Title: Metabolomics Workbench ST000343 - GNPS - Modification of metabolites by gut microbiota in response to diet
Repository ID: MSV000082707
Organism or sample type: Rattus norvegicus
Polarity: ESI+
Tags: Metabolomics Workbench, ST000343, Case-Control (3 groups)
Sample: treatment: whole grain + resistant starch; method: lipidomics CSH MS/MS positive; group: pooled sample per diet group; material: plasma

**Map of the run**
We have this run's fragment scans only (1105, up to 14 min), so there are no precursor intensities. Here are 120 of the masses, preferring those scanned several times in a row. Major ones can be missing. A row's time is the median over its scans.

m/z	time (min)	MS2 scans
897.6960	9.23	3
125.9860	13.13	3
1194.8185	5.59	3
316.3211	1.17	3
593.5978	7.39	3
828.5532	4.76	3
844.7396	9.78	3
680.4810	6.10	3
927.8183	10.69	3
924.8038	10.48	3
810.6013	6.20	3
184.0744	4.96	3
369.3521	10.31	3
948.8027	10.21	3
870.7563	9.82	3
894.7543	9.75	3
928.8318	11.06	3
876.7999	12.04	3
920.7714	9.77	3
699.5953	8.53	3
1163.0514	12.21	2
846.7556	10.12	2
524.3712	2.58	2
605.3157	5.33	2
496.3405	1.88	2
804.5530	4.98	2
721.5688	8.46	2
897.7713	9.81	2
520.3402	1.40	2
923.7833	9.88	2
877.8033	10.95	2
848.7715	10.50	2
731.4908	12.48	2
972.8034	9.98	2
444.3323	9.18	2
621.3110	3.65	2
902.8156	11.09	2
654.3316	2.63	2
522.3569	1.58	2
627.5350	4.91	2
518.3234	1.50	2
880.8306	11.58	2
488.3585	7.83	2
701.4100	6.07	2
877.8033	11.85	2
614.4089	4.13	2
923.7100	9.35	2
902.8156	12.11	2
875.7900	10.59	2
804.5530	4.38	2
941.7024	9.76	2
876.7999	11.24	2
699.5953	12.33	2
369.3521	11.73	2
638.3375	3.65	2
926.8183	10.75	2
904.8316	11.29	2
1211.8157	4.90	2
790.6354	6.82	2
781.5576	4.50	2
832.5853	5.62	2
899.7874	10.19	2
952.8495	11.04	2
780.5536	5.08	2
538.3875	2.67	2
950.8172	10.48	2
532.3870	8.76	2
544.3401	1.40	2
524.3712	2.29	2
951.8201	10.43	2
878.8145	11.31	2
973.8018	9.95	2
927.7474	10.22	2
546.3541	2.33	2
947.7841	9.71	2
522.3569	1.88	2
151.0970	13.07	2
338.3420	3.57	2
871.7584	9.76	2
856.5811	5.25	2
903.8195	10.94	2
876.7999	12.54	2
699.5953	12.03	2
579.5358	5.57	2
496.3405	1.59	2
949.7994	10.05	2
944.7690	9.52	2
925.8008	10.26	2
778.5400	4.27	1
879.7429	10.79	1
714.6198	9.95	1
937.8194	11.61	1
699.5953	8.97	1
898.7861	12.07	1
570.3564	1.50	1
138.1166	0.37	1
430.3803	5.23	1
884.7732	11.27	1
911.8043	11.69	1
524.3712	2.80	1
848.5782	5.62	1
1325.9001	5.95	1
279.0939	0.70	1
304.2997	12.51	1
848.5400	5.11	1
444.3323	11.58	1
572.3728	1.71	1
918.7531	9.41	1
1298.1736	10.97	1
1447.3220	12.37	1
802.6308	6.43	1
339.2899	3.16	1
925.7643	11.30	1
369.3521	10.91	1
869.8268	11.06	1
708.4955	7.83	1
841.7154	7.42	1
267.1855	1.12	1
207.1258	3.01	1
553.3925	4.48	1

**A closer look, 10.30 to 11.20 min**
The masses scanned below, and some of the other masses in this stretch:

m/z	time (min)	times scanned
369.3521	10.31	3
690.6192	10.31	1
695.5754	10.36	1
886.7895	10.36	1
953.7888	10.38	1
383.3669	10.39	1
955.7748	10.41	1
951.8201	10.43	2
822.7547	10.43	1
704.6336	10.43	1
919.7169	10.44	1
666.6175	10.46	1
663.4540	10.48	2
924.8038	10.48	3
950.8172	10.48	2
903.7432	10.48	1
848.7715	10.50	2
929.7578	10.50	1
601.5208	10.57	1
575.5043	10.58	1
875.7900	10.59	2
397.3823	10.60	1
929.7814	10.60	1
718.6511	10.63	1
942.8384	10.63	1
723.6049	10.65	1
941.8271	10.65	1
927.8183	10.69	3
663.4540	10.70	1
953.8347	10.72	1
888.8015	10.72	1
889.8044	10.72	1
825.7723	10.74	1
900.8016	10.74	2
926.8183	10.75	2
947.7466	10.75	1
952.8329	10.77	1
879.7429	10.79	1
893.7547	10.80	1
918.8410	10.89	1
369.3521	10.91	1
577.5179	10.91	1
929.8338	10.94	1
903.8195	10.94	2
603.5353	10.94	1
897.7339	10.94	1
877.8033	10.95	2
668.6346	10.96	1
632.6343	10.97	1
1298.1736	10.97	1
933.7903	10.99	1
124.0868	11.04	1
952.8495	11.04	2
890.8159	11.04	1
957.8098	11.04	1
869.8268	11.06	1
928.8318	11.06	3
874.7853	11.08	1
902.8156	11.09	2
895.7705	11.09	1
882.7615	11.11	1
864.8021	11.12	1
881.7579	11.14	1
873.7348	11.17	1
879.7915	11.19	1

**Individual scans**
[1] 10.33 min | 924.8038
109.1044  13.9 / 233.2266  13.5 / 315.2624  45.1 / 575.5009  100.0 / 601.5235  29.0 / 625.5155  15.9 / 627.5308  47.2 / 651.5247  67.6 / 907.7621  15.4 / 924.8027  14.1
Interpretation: Ion formula C59H106NO6+; adduct and structure open. Estimated probability 0.98.
Assigned peaks:
- 233.2266 C17H29+
- 575.5009 C37H67O4+
- 625.5155 C41H69O4+
- 627.5308 C41H71O4+
- 924.8027 precursor

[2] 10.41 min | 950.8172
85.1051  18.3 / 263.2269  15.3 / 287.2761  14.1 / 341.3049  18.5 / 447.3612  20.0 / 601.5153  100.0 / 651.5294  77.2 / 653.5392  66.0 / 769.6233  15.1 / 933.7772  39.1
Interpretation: Ion C61H108NO6+, likely [M+NH4]+ of C61H104O6; structure open.

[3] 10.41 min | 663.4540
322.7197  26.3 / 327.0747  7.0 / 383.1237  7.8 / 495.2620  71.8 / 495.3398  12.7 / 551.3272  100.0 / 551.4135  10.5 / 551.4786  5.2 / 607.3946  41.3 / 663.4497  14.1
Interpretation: Ion formula C42H64O4P+; adduct and structure open. A better scan would help confirm this.

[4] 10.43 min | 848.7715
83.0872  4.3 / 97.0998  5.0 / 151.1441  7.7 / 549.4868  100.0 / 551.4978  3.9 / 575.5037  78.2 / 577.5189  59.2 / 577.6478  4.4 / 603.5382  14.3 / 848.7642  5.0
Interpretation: Level 3: TG 50:2 | C53H98O6 | [M+NH4]+.
Assigned peaks:
- 549.4868 C35H65O4+
- 575.5037 C37H67O4+
- 577.5189 C37H69O4+
- 848.7642 precursor

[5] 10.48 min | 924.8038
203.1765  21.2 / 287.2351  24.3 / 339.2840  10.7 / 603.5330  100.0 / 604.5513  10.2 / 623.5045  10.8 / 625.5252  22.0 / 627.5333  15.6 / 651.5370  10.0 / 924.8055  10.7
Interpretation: Ion formula C59H106NO6+; adduct and structure open. Estimated probability 1.00.
Assigned peaks:
- 287.2351 C20H31O+
- 603.5330 C39H71O4+
- 604.5513 C35H74NO6+
- 627.5333 C41H71O4+
- 924.8055 precursor

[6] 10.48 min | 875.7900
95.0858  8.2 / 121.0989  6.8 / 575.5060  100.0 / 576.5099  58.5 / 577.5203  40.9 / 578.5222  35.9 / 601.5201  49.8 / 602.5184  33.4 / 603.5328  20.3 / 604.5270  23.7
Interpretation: Ion formula C55H104NO6+; adduct and structure open. What was isolated is the M+1 isotope of that ion.

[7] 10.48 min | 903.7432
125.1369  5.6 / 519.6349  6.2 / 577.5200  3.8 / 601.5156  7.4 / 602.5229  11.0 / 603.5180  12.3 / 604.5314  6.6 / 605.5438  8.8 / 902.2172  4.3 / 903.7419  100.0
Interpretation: Ion formula C57H100NaO6+; adduct and structure open. Another ion of the same compound would help confirm this.

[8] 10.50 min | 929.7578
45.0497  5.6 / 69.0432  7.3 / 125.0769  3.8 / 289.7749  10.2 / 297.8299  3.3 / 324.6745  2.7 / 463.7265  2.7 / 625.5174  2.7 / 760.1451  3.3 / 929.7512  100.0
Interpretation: Ion formula C59H102NaO6+; adduct and structure open. Another ion of the same compound would help confirm this.

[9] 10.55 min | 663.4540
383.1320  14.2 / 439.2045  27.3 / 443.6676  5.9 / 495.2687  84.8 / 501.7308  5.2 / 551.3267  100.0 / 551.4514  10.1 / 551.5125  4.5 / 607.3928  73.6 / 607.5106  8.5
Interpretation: Ion formula C42H64O4P+; adduct and structure open. A better scan would help confirm this.

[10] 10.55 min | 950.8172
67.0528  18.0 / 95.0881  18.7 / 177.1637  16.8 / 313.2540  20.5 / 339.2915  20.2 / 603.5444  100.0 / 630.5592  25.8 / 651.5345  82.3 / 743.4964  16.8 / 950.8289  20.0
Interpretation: Ion formula C61H108NO6+; adduct and structure open.

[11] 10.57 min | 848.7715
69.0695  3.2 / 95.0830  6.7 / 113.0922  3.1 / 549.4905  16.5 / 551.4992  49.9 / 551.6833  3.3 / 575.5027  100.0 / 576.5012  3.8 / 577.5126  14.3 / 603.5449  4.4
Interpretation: Level 3: TG 50:2 | C53H98O6 | [M+NH4]+.
Assigned peaks:
- 575.5027 C37H67O4+

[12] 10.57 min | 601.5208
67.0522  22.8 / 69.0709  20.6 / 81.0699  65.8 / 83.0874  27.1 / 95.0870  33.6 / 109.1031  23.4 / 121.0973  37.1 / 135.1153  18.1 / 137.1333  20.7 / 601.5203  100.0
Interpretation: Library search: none. No formula scored well.

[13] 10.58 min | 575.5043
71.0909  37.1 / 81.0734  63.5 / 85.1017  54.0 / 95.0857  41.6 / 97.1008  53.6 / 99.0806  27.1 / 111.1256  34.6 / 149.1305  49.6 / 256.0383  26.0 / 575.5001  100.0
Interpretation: Best ion formula, uncertain: C37H67O4+. Some main peaks are unassigned, so the spectrum may be mixed.

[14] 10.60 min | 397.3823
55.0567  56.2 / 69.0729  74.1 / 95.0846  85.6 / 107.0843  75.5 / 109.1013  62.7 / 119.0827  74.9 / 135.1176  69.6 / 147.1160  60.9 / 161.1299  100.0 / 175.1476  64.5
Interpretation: Best ion formula, uncertain: C29H49+. Some main peaks are unassigned, so the spectrum may be mixed.

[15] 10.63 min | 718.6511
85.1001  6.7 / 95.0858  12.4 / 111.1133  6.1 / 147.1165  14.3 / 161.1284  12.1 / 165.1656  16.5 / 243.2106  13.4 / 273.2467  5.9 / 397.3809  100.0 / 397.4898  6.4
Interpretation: Ion C49H84NO2+, likely [M+NH4]+ of C49H80O2; structure open. Estimated probability 0.98.
Assigned peaks:
- 85.1001 C6H13+
- 95.0858 C7H11+
- 147.1165 C11H15+
- 243.2106 C18H27+
- 397.3809 C29H49+

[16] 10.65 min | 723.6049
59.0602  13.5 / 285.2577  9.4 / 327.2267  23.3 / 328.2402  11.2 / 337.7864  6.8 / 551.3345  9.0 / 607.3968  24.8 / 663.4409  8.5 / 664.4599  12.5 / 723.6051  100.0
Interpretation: Elutes with scan 15, and the two masses fit one molecule, C49H80O2, as [M+NH4]+ there and [M+Na]+ here. The ion is then C49H80NaO2+.

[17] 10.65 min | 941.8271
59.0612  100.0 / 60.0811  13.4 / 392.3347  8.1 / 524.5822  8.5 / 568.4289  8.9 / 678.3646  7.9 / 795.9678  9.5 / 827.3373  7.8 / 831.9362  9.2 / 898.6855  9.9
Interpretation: Best ion formula, uncertain: C59H109N2O6+. Another ion of the same compound would help confirm this. Estimated probability 0.80.
Assigned peaks:
- 59.0612 C2H7N2+
- 60.0811 C3H10N+
- 392.3347 C21H46NO5+

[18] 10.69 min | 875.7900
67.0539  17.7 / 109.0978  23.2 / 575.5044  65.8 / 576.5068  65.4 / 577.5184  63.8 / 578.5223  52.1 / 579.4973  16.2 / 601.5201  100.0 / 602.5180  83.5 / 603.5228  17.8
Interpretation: Best ion formula, uncertain: C55H104NO6+. What was isolated is the M+1 isotope of that ion.

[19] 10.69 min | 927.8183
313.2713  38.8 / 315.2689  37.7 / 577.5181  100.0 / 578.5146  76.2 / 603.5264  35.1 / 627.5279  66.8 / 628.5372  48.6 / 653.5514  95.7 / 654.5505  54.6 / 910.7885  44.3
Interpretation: Ion formula C59H108NO6+; adduct and structure open. What was isolated is the M+1 isotope of that ion.

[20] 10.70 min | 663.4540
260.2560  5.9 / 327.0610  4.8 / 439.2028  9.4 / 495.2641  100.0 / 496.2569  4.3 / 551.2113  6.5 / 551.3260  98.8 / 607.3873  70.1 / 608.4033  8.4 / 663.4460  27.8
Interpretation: C42H63O4P, seen as [M+H]+; assigned to Tris(2,4-di-tert-butylphenyl)phosphate, CC(C)(C)c1ccc(OP(=O)(Oc2ccc(C(C)(C)C)cc2C(C)(C)C)Oc2ccc(C(C)(C)C)cc2C(C)(C)C)c(C(C)(C)C)c1. Estimated probability 0.91. Class: Organic phosphoric acids and derivatives.
Assigned peaks:
- 439.2028 C26H32O4P+
- 495.2641 C30H40O4P+
- 551.3260 C34H48O4P+
- 607.3873 C38H56O4P+
- 663.4460 precursor
Candidates for C42H63O4P [M+H]+, with the chance of each:
- Tris(2,4-di-tert-butylphenyl)phosphate, CC(C)(C)c1ccc(OP(=O)(Oc2ccc(C(C)(C)C)cc2C(C)(C)C)Oc2ccc(C(C)(C)C)cc2C(C)(C)C)c(C(C)(C)C)c1 (0.91)
- none of these (0.09)

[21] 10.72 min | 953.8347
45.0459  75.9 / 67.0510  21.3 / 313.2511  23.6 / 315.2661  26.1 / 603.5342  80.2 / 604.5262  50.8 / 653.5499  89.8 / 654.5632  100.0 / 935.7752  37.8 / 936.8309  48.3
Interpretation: Ion formula C61H110NO6+; adduct and structure open. Estimated probability 0.92. Class: Glycerolipids. What was isolated is the M+1 isotope of that ion.

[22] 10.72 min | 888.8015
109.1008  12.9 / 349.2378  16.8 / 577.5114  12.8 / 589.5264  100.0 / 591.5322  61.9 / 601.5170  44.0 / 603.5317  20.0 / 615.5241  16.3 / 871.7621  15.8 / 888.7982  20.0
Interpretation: Ion formula C56H106NO6+; adduct and structure open. Estimated probability 1.00.
Assigned peaks:
- 109.1008 C8H13+
- 349.2378 C24H31NO+•
- 591.5322 C38H71O4+
- 601.5170 C39H69O4+
- 603.5317 C39H71O4+
- 888.7982 precursor

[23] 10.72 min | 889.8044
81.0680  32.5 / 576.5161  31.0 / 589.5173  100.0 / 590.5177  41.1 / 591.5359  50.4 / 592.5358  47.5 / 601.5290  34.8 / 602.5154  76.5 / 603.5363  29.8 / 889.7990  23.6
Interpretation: Best ion formula, uncertain: C56H106NO6+. What was isolated is the M+1 isotope of that ion.

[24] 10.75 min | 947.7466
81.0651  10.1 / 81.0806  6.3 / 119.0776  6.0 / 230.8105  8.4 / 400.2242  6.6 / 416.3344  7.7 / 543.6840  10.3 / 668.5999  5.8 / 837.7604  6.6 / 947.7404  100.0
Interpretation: Ion formula C59H104KO6+; adduct and structure open. Another ion of the same compound would help confirm this.

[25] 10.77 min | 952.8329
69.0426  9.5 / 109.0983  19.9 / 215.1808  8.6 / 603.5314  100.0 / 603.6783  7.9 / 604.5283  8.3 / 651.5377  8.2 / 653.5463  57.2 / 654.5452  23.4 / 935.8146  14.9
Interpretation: Ion formula C61H110NO6+; adduct and structure open. Estimated probability 1.00.
Assigned peaks:
- 603.5314 C39H71O4+
- 603.6783 C43H87+
- 604.5283 C38H70NO4+
- 653.5463 C43H73O4+
- 654.5452 C42H72NO4+

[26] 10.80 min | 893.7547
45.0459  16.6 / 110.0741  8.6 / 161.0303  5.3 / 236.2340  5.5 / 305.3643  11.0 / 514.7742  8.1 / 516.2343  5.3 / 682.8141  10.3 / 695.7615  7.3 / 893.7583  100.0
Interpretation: Best ion formula, uncertain: C56H102NaO6+. Another ion of the same compound would help confirm this.

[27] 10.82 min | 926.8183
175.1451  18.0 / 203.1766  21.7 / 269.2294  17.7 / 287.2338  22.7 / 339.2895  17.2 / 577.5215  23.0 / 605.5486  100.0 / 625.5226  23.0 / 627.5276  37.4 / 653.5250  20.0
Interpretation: Ion formula C59H108NO6+; adduct and structure open.

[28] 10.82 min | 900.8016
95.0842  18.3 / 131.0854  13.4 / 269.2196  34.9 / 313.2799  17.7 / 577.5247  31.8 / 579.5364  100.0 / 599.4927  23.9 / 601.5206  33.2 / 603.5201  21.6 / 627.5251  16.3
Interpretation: Ion formula C57H106NO6+; adduct and structure open.

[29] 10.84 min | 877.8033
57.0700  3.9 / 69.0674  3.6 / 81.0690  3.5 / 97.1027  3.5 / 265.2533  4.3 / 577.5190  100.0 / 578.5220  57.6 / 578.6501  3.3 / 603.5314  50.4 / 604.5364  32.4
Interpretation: Best ion formula, uncertain: C55H106NO6+.

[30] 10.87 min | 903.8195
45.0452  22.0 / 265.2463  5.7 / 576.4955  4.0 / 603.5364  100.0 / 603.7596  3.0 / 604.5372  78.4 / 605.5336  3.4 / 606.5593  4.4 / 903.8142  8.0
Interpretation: Best ion formula, uncertain: C57H108NO6+. What was isolated is the M+1 isotope of that ion.

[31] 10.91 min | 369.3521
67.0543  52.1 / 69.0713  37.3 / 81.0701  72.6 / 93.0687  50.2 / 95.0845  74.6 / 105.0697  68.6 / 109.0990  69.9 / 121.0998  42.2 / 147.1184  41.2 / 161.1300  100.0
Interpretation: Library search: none. No formula scored well.

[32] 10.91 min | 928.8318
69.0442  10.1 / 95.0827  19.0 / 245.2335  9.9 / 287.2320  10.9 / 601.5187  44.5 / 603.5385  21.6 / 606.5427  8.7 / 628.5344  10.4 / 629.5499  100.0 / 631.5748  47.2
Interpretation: Ion formula C59H110NO6+; adduct and structure open. Estimated probability 1.00.
Assigned peaks:
- 601.5187 C39H69O4+
- 606.5427 C38H72NO4+
- 629.5499 C41H73O4+

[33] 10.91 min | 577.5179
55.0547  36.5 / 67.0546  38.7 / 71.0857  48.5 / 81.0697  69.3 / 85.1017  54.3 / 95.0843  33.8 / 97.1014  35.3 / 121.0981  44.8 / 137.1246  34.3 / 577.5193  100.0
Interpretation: Best ion formula, uncertain: C37H69O4+.

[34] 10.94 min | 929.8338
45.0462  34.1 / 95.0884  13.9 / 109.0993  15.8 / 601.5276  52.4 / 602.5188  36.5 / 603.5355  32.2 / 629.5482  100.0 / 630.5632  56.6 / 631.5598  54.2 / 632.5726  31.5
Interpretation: Ion formula C59H110NO6+; adduct and structure open. Estimated probability 0.93. Class: Glycerolipids. What was isolated is the M+1 isotope of that ion.

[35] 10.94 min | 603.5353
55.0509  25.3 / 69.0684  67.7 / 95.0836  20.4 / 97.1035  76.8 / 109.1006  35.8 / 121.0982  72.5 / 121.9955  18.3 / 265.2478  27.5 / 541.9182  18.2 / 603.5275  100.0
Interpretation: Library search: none. No formula scored well.

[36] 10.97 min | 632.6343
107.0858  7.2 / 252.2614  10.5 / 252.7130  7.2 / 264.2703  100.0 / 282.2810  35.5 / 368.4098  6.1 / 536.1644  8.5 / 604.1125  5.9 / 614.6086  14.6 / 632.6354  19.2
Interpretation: Best ion formula, uncertain: C42H82NO2+.

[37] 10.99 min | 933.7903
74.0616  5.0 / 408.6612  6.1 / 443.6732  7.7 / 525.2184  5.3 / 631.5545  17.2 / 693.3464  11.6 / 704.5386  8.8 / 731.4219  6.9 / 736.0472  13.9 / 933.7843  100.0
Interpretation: Best ion formula, uncertain: C59H106NaO6+. Another ion of the same compound would help confirm this.

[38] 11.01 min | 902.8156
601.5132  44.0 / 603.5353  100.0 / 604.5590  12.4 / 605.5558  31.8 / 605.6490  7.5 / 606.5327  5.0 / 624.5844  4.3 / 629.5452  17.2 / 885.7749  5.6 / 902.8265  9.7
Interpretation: Level 3: TG 54:3 | C57H104O6 | [M+NH4]+.
Assigned peaks:
- 603.5353 C39H71O4+

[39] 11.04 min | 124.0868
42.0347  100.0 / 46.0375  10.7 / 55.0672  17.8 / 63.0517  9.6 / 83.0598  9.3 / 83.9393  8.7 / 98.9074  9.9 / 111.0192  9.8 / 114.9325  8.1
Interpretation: Best ion formula, uncertain: C6H10N3+.

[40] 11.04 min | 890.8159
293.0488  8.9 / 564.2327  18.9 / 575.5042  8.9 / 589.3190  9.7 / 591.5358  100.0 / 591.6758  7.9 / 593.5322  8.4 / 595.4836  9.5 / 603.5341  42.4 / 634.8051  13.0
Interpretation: Level 3: TG 53:2 | C56H104O6 | [M+NH4]+.
Assigned peaks:
- 603.5341 C39H71O4+

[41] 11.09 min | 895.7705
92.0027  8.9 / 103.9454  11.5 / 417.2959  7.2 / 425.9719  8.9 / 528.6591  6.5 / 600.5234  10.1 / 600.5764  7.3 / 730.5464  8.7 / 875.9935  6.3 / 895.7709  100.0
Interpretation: Comes out with scan 40, and together they fit one molecule, C56H104O6, as [M+NH4]+ there and [M+Na]+ here. The ion is then C56H104NaO6+.

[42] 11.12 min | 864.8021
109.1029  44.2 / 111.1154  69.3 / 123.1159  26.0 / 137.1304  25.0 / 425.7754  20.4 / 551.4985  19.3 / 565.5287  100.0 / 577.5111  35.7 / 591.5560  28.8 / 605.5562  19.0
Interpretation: Best ion formula, uncertain: C54H106NO6+.

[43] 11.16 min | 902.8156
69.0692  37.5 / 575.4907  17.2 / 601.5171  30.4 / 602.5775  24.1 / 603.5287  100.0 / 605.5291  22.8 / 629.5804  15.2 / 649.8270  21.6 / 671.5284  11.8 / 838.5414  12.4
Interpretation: [M+NH4]+ of TG 54:3, C57H104O6 (rule-based lipid annotation).
Assigned peaks:
- 69.0692 C5H9+
- 575.4907 C36H65NO4+•
- 601.5171 C39H69O4+

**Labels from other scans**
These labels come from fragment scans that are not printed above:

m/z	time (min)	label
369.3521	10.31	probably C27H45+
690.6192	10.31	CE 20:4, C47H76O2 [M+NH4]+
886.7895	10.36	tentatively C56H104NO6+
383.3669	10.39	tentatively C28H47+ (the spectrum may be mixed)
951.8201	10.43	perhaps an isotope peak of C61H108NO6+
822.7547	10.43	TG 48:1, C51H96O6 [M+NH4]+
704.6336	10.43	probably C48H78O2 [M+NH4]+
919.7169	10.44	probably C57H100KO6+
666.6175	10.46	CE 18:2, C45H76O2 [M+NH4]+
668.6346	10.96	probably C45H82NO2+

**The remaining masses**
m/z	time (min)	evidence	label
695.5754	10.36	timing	probably [M+Na]+ of the molecule that gives 690.6192 (CE 20:4)
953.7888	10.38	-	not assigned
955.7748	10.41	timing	probably [M+Na]+ of the molecule that gives 950.8172 (C61H104O6)
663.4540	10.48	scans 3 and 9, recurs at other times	probably C42H64O4P+ (perhaps background, or a peak's tail)
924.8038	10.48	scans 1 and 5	C59H106NO6+
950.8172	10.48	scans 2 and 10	probably C61H104O6 [M+NH4]+
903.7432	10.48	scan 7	probably C57H100NaO6+
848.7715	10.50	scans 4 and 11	TG 50:2, C53H98O6 [M+NH4]+
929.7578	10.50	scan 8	probably C59H102NaO6+
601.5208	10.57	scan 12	not assigned
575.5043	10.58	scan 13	tentatively C37H67O4+ (the spectrum may be mixed)
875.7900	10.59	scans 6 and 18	perhaps an isotope peak of C55H104NO6+
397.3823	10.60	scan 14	tentatively C29H49+ (the spectrum may be mixed)
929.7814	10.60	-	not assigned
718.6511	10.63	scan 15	probably C49H80O2 [M+NH4]+
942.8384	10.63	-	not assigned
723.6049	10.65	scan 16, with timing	probably [M+Na]+ of the molecule that gives 718.6511 (C49H80O2)
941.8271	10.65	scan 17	tentatively C59H109N2O6+
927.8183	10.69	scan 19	perhaps an isotope peak of C59H108NO6+
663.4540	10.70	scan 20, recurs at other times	Tris(2,4-di-tert-butylphenyl)phosphate, C42H63O4P [M+H]+, usually a lab contaminant (perhaps background, or a peak's tail)
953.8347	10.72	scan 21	perhaps an isotope peak of C61H110NO6+
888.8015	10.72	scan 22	C56H106NO6+
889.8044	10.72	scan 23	perhaps an isotope peak of C56H106NO6+
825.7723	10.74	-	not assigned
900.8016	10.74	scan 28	probably C57H106NO6+
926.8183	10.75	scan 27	probably C59H108NO6+
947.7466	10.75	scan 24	probably C59H104KO6+
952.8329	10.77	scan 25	C61H110NO6+
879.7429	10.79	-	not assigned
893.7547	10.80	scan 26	tentatively C56H102NaO6+
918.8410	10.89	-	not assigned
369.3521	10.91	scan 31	not assigned
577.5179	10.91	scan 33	tentatively C37H69O4+
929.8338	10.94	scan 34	perhaps an isotope peak of C59H110NO6+
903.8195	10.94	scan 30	perhaps an isotope peak of C57H108NO6+
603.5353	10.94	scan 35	not assigned
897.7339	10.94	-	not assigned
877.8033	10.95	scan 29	perhaps an isotope peak of C55H106NO6+
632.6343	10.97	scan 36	tentatively C42H82NO2+
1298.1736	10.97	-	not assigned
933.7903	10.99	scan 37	tentatively C59H106NaO6+
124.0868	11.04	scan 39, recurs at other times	tentatively C6H10N3+ (perhaps background, or a peak's tail)
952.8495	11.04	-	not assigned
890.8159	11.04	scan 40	TG 53:2, C56H104O6 [M+NH4]+
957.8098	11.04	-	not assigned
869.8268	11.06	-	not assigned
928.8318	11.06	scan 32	C59H110NO6+
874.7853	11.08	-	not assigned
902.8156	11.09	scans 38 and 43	TG 54:3, C57H104O6 [M+NH4]+
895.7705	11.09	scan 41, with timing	probably [M+Na]+ of the molecule that gives 890.8159 (TG 53:2)
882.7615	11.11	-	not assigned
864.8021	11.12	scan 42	tentatively C54H106NO6+
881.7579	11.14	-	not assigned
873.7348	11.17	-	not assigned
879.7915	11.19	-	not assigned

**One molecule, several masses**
- At 10.31 min, 2 masses probably come from one molecule, CE 20:4 (C47H76O2): 690.6192 [M+NH4]+ and 695.5754 [M+Na]+.
- At 10.48 min, 2 masses probably come from one molecule, C61H104O6: 950.8172 [M+NH4]+ and 955.7748 [M+Na]+.
- At 10.63 min, 2 masses probably come from one molecule, C49H80O2: 718.6511 [M+NH4]+ and 723.6049 [M+Na]+.
- At 11.04 min, 2 masses probably come from one molecule, TG 53:2 (C56H104O6): 890.8159 [M+NH4]+ and 895.7705 [M+Na]+.